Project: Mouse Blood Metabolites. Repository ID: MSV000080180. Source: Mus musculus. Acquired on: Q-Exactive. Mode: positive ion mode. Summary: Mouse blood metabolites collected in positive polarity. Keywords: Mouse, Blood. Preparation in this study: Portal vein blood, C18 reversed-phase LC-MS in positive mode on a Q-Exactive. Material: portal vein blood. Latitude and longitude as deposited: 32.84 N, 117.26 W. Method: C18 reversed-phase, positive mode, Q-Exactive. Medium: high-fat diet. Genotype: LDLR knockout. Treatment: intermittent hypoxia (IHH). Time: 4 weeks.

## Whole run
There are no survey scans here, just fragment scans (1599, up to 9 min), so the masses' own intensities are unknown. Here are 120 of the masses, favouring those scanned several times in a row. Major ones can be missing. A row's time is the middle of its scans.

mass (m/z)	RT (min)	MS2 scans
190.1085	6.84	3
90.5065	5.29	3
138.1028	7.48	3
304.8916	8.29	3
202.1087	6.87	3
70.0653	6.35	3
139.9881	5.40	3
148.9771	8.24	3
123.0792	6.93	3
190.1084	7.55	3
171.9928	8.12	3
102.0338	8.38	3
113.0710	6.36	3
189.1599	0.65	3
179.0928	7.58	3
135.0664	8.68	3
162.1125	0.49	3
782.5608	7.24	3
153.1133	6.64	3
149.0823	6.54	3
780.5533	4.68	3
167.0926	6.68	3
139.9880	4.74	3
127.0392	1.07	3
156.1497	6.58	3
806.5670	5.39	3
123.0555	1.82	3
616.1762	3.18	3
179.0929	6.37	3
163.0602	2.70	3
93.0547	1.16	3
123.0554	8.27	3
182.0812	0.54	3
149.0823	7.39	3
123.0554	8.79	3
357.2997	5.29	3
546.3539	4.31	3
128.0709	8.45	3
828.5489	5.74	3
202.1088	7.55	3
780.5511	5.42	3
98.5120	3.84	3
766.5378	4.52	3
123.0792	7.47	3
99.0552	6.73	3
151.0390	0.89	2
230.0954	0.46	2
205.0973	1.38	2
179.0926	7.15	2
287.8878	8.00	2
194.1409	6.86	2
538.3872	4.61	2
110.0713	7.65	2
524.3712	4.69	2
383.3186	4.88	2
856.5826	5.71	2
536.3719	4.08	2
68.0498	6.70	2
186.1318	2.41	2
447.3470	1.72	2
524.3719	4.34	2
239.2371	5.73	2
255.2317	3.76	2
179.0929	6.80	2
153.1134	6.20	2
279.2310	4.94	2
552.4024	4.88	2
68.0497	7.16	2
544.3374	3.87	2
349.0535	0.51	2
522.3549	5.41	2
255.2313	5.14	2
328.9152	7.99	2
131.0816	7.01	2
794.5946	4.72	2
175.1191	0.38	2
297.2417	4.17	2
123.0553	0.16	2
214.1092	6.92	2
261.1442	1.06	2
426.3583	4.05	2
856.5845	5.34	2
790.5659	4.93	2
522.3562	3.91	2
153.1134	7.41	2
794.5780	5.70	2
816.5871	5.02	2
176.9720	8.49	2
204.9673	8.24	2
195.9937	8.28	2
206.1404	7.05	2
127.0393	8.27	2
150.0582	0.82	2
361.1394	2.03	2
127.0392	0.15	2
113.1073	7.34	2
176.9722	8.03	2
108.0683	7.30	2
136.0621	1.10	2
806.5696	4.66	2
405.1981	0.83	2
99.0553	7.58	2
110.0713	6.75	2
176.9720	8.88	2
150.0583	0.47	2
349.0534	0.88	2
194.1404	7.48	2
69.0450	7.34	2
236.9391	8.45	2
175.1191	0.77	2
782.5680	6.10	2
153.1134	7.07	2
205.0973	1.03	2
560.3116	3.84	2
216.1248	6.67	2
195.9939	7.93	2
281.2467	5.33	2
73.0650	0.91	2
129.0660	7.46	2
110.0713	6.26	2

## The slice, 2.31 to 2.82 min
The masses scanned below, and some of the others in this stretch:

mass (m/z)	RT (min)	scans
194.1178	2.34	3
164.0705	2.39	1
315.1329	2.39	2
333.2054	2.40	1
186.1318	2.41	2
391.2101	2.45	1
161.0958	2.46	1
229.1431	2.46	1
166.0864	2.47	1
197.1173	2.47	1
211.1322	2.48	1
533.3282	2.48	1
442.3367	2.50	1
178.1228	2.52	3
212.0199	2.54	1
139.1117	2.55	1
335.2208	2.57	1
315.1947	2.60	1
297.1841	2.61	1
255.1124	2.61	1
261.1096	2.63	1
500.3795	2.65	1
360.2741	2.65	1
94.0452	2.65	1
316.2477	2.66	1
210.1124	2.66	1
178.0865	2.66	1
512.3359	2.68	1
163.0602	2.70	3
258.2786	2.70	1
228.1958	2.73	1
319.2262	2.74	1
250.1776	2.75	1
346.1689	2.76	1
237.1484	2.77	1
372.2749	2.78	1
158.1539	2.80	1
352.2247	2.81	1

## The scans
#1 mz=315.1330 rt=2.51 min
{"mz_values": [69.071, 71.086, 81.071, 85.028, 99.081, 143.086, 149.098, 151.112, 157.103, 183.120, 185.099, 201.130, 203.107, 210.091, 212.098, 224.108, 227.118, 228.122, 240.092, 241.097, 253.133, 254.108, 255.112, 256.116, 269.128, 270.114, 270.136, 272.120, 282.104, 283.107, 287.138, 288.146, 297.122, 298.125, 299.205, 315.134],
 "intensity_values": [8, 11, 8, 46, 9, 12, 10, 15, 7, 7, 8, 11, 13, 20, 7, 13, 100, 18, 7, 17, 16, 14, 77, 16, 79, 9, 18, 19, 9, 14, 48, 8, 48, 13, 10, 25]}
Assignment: C17H19N2O4+; most likely C17H18N2O4 as [M+H]+. No structure assigned. Estimated probability 0.91.
Peak assignments:
- 69.071 C5H9+
- 71.086 C5H11+
- 81.071 C6H9+
- 85.028 C4H5O2+
- 99.081 C6H11O+
- 143.086 C11H11+ loss of C6H8N2O4
- 151.112 C10H15O+ loss of C7H4N2O3
- 203.107 C13H15O2+ loss of C4H4N2O2
- 210.091 C14H12NO+ loss of C3H7NO3
- 224.108 C15H14NO+ loss of C2H5NO3
- 227.118 C14H15N2O+ loss of C3H4O3
- 241.097 C14H13N2O2+ loss of C3H6O2
- 253.133 C16H17N2O+ loss of CH2O3
- 255.112 C15H15N2O2+ loss of C2H4O2
- 269.128 C16H17N2O2+ loss of CH2O2
- 270.114 C16H16NO3+ loss of CH3NO
- 283.107 C16H15N2O3+ loss of CH4O
- 287.138 C16H19N2O3+ loss of CO
- 297.122 C17H17N2O3+ loss of H2O
- 315.134 C17H19N2O4+ (precursor)
Structure candidates for C17H18N2O4 [M+H]+, most likely first:
- C=CC1=C(C)C(=O)NC1=Cc1[nH]c(C=O)c(CCC(=O)O)c1C, p=0.18
- C=CC1=C(C)C(=Cc2[nH]c(C=O)c(CCC(=O)O)c2C)NC1=O, p=0.09
- none of these, p=0.73

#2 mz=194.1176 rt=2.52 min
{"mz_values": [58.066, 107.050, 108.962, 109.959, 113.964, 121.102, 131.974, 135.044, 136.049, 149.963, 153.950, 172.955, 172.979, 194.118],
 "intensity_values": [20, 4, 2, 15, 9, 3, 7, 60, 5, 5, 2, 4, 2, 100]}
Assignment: The ion is C11H16NO2+. Estimated probability 0.92.
Peak assignments:
- 58.066 C3H8N+ loss of C8H8O2
- 107.050 C7H7O+ loss of C4H9NO
- 121.102 C9H13+ loss of C2H3NO2
- 135.044 C8H7O2+ loss of C3H9N
- 194.118 C11H16NO2+ (precursor)
Structure candidates for C11H16NO2 [M]+, most likely first:
- (4-carboxyphenyl)methyl-trimethylazanium, C[N+](C)(C)Cc1ccc(C(=O)O)cc1, p=0.22
- (3-carboxyphenyl)methyl-trimethylazanium, C[N+](C)(C)Cc1cccc(C(=O)O)c1, p=0.06
- none of these, p=0.72

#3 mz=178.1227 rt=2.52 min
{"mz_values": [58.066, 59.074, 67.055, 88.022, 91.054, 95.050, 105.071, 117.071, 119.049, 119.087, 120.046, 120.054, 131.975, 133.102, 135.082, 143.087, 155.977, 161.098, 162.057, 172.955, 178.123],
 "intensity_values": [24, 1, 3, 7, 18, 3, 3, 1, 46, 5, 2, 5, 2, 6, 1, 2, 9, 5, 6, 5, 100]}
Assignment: The ion is C11H16NO+. Estimated probability 1.00.
Peak assignments:
- 58.066 C3H8N+ loss of C8H8O
- 67.055 C5H7+ loss of C6H9NO
- 91.054 C7H7+ loss of C4H9NO
- 95.050 C6H7O+ loss of C5H9N
- 105.071 C8H9+ loss of C3H7NO
- 119.049 C8H7O+ loss of C3H9N
- 133.102 C10H13+ loss of CH3NO
- 178.123 C11H16NO+ (precursor)
Structure candidates for C11H16NO [M]+, most likely first:
- (3-formylphenyl)methyl-trimethylazanium, C[N+](C)(C)Cc1cccc(C=O)c1, p=0.34
- (2-formylphenyl)methyl-trimethylazanium, C[N+](C)(C)Cc1ccccc1C=O, p=0.27
- trimethyl(phenacyl)azanium, C[N+](C)(C)CC(=O)c1ccccc1, p=0.16
- (4-formylphenyl)methyl-trimethylazanium, C[N+](C)(C)Cc1ccc(C=O)cc1, p=0.04
- none of these, p=0.19

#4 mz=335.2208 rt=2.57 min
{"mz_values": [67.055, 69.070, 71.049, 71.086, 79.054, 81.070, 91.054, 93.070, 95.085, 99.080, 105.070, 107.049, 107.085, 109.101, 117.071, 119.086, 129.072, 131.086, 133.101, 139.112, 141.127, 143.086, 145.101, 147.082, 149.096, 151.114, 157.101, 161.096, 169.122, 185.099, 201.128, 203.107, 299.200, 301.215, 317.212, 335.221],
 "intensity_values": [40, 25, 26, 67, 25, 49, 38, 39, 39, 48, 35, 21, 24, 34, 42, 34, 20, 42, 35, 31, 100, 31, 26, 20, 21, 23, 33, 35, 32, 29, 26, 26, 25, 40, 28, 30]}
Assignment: The ion is C20H31O4+. Estimated probability 1.00.
Peak assignments:
- 67.055 C5H7+
- 69.070 C5H9+
- 71.049 C4H7O+
- 71.086 C5H11+
- 79.054 C6H7+
- 81.070 C6H9+
- 91.054 C7H7+
- 93.070 C7H9+
- 95.085 C7H11+
- 99.080 C6H11O+
- 105.070 C8H9+
- 107.049 C7H7O+
- 107.085 C8H11+
- 109.101 C8H13+
- 117.071 C9H9+
- 119.086 C9H11+
- 131.086 C10H11+
- 133.101 C10H13+
- 139.112 C9H15O+ loss of C11H16O3
- 141.127 C9H17O+ loss of C11H14O3
- 143.086 C11H11+ loss of C9H20O4
- 145.101 C11H13+ loss of C9H18O4
- 149.096 C10H13O+ loss of C10H18O3
- 157.101 C12H13+ loss of C8H18O4
- 161.096 C11H13O+ loss of C9H18O3
- 169.122 C10H17O2+ loss of C10H14O2
- 201.128 C14H17O+ loss of C6H14O3
- 203.107 C13H15O2+ loss of C7H16O2
- 299.200 C20H27O2+ loss of 2 H2O
- 317.212 C20H29O3+ loss of H2O
- 335.221 C20H31O4+ (precursor)

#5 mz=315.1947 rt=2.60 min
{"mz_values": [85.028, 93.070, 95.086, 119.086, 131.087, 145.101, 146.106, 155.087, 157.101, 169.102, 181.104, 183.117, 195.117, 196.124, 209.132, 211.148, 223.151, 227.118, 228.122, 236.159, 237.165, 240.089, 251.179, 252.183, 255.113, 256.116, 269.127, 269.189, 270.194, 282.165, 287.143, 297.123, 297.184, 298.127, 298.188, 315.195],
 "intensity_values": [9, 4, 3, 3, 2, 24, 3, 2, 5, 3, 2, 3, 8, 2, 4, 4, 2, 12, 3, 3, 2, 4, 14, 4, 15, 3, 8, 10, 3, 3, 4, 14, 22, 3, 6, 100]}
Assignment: The ion is C20H27O3+. Estimated probability 0.99.
Peak assignments:
- 85.028 C4H5O2+
- 93.070 C7H9+
- 95.086 C7H11+
- 119.086 C9H11+ loss of C11H16O3
- 145.101 C11H13+ loss of C9H14O3
- 157.101 C12H13+ loss of C8H14O3
- 169.102 C13H13+ loss of C7H14O3
- 183.117 C14H15+ loss of C6H12O3
- 195.117 C15H15+ loss of C5H12O3
- 209.132 C16H17+ loss of C4H10O3
- 211.148 C16H19+ loss of C4H8O3
- 237.165 C18H21+ loss of C2H6O3
- 251.179 C19H23+ loss of CH2O2 + H2O
- 269.189 C19H25O+ loss of CH2O2
- 297.184 C20H25O2+ loss of H2O
- 315.195 C20H27O3+ (precursor)
Structure candidates for C20H28O4 [M+H-H2O]+, most likely first:
- CC(C)(O)c1ccc2c(c1)C(O)CC1C(C)(C(=O)O)CCCC21C, p=0.18
- CC(C)(O)c1ccc2c(c1)CCC1C(C)(C(=O)O)CCC(O)C21C, p=0.03
- none of these, p=0.79

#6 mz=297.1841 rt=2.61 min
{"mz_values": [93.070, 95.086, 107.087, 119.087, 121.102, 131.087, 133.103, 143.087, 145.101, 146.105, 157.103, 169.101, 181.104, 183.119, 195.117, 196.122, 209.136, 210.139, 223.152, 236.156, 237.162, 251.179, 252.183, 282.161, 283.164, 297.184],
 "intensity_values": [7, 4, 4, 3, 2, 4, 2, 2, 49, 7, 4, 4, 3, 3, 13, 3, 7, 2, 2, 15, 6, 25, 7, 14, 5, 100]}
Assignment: The ion is C20H25O2+. Estimated probability 1.00. Likely class: Prenol lipids.
Peak assignments:
- 93.070 C7H9+
- 95.086 C7H11+
- 107.087 C8H11+ loss of C12H14O2
- 145.101 C11H13+ loss of C9H12O2
- 169.101 C13H13+ loss of C7H12O2
- 195.117 C15H15+ loss of C5H10O2
- 237.162 C18H21+ loss of C2H4O2
- 251.179 C19H23+ loss of CH2O2
- 297.184 C20H25O2+ (precursor)

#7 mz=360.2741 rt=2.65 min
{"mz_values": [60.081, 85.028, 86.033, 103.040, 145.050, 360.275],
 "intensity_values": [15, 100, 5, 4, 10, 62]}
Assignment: [M+H]+ of CAR 12:0;O, C19H37NO5 (rule-based lipid annotation). The places of the oxygens and of any double bond are not determined.
Peak assignments:
- 60.081 C3H10N+
- 85.028 C4H5O2+
- 145.050 C6H9O4+
- 360.275 C19H38NO5+ (precursor)

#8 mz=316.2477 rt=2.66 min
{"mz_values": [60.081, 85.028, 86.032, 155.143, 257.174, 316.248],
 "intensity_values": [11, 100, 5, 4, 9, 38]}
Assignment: [M+H]+ of CAR 10:0, C17H33NO4; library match, given at the level the spectrum supports. Class: acylcarnitine.
Peak assignments:
- 60.081 C3H10N+
- 85.028 C4H5O2+
- 155.143 C10H19O+ loss of C7H15NO3
- 257.174 C14H25O4+ loss of C3H9N
- 316.248 C17H34NO4+ (precursor)

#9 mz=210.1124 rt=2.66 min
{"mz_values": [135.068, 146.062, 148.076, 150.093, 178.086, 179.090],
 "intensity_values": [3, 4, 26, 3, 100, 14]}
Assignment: C11H16NO3+; most likely C11H15NO3 as [M+H]+. No structure assigned. Estimated probability 0.96.
Peak assignments:
- 148.076 C9H10NO+ loss of C2H6O2
- 178.086 C10H12NO2+ loss of CH4O

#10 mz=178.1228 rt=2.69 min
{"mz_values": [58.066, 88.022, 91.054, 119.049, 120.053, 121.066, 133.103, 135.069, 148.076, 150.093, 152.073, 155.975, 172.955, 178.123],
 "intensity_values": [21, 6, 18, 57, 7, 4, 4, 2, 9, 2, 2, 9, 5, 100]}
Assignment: The ion is C11H16NO+. Estimated probability 1.00.
Peak assignments:
- 58.066 C3H8N+ loss of C8H8O
- 91.054 C7H7+ loss of C4H9NO
- 119.049 C8H7O+ loss of C3H9N
- 121.066 C8H9O+ loss of C3H7N
- 148.076 C9H10NO+ loss of C2H6
- 178.123 C11H16NO+ (precursor)
Structure candidates for C11H16NO [M]+, most likely first:
- (3-formylphenyl)methyl-trimethylazanium, C[N+](C)(C)Cc1cccc(C=O)c1, p=0.34
- (2-formylphenyl)methyl-trimethylazanium, C[N+](C)(C)Cc1ccccc1C=O, p=0.27
- trimethyl(phenacyl)azanium, C[N+](C)(C)CC(=O)c1ccccc1, p=0.16
- (4-formylphenyl)methyl-trimethylazanium, C[N+](C)(C)Cc1ccc(C=O)cc1, p=0.04
- none of these, p=0.19

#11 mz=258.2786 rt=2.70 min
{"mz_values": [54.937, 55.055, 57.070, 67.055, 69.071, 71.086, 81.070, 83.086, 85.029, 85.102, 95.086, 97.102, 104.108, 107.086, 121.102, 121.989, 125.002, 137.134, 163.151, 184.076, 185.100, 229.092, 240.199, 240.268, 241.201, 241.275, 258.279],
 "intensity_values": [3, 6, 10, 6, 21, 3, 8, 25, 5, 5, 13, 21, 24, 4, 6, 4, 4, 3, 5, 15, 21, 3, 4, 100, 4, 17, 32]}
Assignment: C16H36NO+; most likely C16H35NO as [M+H]+. No structure assigned. Estimated probability 0.93.
Peak assignments:
- 55.055 C4H7+
- 57.070 C4H9+
- 67.055 C5H7+
- 69.071 C5H9+
- 81.070 C6H9+
- 83.086 C6H11+
- 85.102 C6H13+ loss of C10H23NO
- 95.086 C7H11+
- 97.102 C7H13+
- 104.108 C5H14NO+ loss of C11H22
- 240.268 C16H34N+ loss of H2O
- 258.279 C16H36NO+ (precursor)
Structure candidates for C16H35NO [M+H]+, most likely first:
- 1-aminohexadecan-2-ol, CCCCCCCCCCCCCCC(O)CN, p=0.22
- CCCCCCCCCCCCC(O)CCCN (in silico), p=0.03
- none of these, p=0.75

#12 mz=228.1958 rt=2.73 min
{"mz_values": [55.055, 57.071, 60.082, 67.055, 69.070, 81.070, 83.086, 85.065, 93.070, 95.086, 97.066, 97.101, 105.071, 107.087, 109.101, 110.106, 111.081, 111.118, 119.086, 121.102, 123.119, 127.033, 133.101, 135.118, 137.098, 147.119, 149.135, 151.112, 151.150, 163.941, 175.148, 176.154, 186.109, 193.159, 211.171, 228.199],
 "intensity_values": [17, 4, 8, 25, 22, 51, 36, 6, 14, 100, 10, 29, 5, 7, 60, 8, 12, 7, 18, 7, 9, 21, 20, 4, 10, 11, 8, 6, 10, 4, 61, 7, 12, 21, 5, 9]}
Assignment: The ion is C13H26NO2+. Estimated probability 1.00. Likely class: Fatty Acyls.
Peak assignments:
- 55.055 C4H7+ loss of C9H19NO2
- 57.071 C4H9+ loss of C9H17NO2
- 60.082 C3H10N+ loss of C10H16O2
- 67.055 C5H7+ loss of C8H19NO2
- 69.070 C5H9+ loss of C8H17NO2
- 81.070 C6H9+ loss of C7H17NO2
- 83.086 C6H11+ loss of C7H15NO2
- 85.065 C5H9O+ loss of C8H17NO
- 93.070 C7H9+
- 95.086 C7H11+ loss of C6H15NO2
- 97.066 C6H9O+ loss of C7H17NO
- 97.101 C7H13+ loss of C6H13NO2
- 105.071 C8H9+
- 107.087 C8H11+
- 109.101 C8H13+ loss of C5H13NO2
- 111.081 C7H11O+ loss of C6H15NO
- 111.118 C8H15+ loss of C5H11NO2
- 119.086 C9H11+
- 121.102 C9H13+
- 133.101 C10H13+
- 151.112 C10H15O+
- 175.148 C13H19+ loss of 2 H2O + NH3
- 193.159 C13H21O+ loss of H2O + NH3

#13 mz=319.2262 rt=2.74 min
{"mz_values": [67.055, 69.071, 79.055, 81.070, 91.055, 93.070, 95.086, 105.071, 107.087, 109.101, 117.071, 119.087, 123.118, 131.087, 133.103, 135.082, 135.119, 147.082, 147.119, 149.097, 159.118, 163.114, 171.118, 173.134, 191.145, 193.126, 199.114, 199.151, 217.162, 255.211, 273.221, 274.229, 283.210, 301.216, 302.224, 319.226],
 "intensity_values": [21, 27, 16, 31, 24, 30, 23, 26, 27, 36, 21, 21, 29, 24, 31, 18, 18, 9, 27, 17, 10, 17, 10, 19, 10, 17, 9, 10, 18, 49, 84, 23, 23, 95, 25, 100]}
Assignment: The ion is C20H31O3+. Estimated probability 1.00. Likely class: Prenol lipids.
Peak assignments:
- 67.055 C5H7+
- 69.071 C5H9+
- 79.055 C6H7+
- 81.070 C6H9+
- 91.055 C7H7+
- 93.070 C7H9+
- 95.086 C7H11+
- 105.071 C8H9+
- 107.087 C8H11+
- 109.101 C8H13+
- 119.087 C9H11+
- 147.082 C10H11O+ loss of C10H20O2
- 149.097 C10H13O+ loss of C10H18O2
- 159.118 C12H15+ loss of C8H16O3
- 171.118 C13H15+ loss of C7H16O3
- 255.211 C19H27+ loss of CH2O2 + H2O
- 273.221 C19H29O+ loss of CH2O2
- 301.216 C20H29O2+ loss of H2O
- 319.226 C20H31O3+ (precursor)

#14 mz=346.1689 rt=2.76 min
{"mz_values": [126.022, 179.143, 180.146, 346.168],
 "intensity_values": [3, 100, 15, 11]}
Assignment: The ion is C16H28NO5S+. Estimated probability 0.92.
Peak assignments:
- 179.143 C12H19O+ loss of C4H9NO4S
- 346.168 C16H28NO5S+ (precursor)

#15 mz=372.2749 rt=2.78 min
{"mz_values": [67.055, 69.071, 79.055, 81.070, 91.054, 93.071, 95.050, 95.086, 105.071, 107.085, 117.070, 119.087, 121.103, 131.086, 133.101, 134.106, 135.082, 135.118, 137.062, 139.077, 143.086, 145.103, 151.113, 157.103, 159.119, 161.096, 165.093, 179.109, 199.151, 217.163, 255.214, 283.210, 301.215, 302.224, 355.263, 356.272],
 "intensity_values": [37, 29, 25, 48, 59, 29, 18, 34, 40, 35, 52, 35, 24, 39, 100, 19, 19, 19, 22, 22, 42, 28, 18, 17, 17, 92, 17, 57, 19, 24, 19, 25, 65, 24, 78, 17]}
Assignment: C20H38NO5+; most likely C20H34O5 as [M+NH4]+. No structure assigned. Estimated probability 0.95.
Peak assignments:
- 67.055 C5H7+
- 69.071 C5H9+
- 79.055 C6H7+
- 81.070 C6H9+
- 91.054 C7H7+
- 93.071 C7H9+
- 95.050 C6H7O+
- 95.086 C7H11+
- 105.071 C8H9+
- 107.085 C8H11+
- 117.070 C9H9+
- 131.086 C10H11+
- 133.101 C10H13+
- 143.086 C11H11+
- 161.096 C11H13O+
- 301.215 C20H29O2+

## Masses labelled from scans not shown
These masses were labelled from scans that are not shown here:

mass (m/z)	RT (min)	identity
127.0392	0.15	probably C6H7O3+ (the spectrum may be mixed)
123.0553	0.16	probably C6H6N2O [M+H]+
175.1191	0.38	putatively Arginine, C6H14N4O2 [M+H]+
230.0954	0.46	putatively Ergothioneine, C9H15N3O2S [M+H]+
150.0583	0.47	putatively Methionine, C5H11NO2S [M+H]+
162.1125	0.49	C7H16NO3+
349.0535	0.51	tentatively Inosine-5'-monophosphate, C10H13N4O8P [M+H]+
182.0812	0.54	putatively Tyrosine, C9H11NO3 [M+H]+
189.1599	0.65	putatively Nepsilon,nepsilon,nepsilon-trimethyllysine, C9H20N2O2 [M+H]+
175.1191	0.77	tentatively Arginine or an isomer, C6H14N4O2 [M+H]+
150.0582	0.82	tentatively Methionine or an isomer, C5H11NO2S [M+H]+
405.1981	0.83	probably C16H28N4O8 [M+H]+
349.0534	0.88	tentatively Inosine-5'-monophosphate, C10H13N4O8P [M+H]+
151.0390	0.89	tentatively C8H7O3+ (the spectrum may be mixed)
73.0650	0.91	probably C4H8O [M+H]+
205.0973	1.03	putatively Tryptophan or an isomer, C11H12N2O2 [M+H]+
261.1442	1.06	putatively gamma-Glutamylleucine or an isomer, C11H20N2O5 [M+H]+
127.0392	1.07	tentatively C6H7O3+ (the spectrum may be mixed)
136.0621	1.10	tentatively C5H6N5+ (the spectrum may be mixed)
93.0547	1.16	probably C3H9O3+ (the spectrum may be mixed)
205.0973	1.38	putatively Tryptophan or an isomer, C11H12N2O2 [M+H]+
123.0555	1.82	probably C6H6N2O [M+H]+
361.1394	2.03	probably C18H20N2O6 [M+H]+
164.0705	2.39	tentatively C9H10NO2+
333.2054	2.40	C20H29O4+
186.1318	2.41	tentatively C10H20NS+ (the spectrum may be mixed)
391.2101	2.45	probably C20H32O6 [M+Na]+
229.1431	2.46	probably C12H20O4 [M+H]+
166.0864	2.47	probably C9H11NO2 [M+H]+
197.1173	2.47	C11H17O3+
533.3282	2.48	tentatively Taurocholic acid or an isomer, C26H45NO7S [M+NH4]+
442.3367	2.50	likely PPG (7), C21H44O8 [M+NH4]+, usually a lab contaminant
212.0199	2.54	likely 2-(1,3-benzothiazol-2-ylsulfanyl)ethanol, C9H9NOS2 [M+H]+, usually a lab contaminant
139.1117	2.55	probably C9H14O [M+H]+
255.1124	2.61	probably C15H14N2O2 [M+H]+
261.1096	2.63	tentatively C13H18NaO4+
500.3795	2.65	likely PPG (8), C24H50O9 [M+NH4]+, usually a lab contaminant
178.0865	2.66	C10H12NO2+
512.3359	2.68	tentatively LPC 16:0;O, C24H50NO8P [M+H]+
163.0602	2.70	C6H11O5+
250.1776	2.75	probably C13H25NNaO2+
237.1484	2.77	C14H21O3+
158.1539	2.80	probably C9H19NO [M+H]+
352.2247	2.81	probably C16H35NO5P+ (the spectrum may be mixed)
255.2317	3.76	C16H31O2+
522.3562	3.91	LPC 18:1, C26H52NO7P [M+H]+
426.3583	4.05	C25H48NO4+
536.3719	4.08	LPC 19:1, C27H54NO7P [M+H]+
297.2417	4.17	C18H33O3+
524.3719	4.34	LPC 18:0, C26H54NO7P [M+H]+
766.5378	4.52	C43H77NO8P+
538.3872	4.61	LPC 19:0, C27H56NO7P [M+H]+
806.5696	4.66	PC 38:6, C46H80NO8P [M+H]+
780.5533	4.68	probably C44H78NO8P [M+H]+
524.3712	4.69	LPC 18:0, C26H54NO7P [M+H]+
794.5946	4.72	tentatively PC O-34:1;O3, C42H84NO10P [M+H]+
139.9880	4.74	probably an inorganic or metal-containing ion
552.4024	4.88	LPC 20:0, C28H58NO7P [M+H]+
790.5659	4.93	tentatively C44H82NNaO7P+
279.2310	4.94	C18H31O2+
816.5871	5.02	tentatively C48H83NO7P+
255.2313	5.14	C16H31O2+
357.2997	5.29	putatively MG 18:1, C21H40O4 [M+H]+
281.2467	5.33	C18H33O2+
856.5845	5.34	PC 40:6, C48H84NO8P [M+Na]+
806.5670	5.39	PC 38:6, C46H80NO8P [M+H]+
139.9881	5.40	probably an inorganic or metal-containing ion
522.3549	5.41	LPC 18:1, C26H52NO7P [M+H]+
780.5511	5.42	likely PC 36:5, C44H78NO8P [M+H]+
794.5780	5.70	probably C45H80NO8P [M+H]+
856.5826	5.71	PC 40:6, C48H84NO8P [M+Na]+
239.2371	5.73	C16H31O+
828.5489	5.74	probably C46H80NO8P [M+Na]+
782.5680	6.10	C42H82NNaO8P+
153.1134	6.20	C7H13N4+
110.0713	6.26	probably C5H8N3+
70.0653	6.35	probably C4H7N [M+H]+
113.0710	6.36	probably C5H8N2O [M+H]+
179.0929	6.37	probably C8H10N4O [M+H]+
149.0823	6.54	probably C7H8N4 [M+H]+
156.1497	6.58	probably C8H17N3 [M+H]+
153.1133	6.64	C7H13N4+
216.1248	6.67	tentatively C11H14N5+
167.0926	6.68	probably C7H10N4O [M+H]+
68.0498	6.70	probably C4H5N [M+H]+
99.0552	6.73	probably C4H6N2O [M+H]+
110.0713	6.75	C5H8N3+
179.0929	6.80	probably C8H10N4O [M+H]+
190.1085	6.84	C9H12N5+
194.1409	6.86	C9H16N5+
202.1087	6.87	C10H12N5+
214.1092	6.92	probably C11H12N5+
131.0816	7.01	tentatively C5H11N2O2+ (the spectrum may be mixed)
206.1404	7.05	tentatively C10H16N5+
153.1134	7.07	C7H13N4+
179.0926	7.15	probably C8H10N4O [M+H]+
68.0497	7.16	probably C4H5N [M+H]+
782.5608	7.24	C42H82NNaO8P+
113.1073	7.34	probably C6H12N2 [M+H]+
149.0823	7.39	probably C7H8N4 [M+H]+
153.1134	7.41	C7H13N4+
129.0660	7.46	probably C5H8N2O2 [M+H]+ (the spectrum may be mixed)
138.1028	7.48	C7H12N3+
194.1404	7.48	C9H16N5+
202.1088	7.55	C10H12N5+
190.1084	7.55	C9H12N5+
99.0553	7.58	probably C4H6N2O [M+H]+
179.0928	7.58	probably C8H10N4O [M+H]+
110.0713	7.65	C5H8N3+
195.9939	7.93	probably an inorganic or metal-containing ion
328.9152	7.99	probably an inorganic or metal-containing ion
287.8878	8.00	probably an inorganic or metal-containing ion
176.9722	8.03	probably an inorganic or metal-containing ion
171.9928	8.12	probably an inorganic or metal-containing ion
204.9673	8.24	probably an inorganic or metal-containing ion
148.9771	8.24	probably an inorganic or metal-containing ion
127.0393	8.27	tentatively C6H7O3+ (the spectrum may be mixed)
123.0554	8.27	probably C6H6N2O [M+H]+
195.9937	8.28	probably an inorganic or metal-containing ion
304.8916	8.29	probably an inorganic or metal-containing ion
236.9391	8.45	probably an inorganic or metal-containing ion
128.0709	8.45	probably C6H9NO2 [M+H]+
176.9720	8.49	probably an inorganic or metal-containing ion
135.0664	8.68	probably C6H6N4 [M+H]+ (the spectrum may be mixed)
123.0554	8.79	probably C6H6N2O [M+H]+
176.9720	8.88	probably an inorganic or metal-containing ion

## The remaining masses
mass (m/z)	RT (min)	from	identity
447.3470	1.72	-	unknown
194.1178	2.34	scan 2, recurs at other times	C11H16NO2+ (perhaps background, or a peak's tail)
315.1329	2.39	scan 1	probably C17H18N2O4 [M+H]+
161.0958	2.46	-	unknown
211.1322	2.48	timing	probably [M+H-H2O]+ of the molecule that gives 229.1431 (C12H20O4)
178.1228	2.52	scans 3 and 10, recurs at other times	C11H16NO+ (perhaps background, or a peak's tail)
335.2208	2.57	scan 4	C20H31O4+
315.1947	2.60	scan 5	C20H27O3+
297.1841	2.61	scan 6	C20H25O2+
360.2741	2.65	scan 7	CAR 12:0;O, C19H37NO5 [M+H]+
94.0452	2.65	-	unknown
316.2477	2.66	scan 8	putatively CAR 10:0, C17H33NO4 [M+H]+
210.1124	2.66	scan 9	probably C11H15NO3 [M+H]+
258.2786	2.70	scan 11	probably C16H35NO [M+H]+
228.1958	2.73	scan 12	C13H26NO2+
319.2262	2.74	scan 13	C20H31O3+
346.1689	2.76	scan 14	C16H28NO5S+
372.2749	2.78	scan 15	probably C20H34O5 [M+NH4]+
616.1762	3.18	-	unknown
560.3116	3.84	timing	probably [M+K]+ of the molecule that gives 522.3562 (LPC 18:1)
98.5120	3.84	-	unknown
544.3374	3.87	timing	probably [M+Na]+ of the molecule that gives 522.3562 (LPC 18:1)
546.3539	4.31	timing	probably [M+Na]+ of the molecule that gives 524.3719 (LPC 18:0)
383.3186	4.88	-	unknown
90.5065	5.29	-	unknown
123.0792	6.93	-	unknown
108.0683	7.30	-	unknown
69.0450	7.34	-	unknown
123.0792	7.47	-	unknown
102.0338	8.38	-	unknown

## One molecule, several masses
- At 2.46 min, 2 masses probably come from one molecule, C12H20O4: 229.1431 [M+H]+ and 211.1322 [M+H-H2O]+.
- At 3.91 min, 3 masses probably come from one molecule, LPC 18:1 (C26H52NO7P): 522.3562 [M+H]+, 544.3374 [M+Na]+ and 560.3116 [M+K]+.
- At 4.34 min, 2 masses probably come from one molecule, LPC 18:0 (C26H54NO7P): 524.3719 [M+H]+ and 546.3539 [M+Na]+.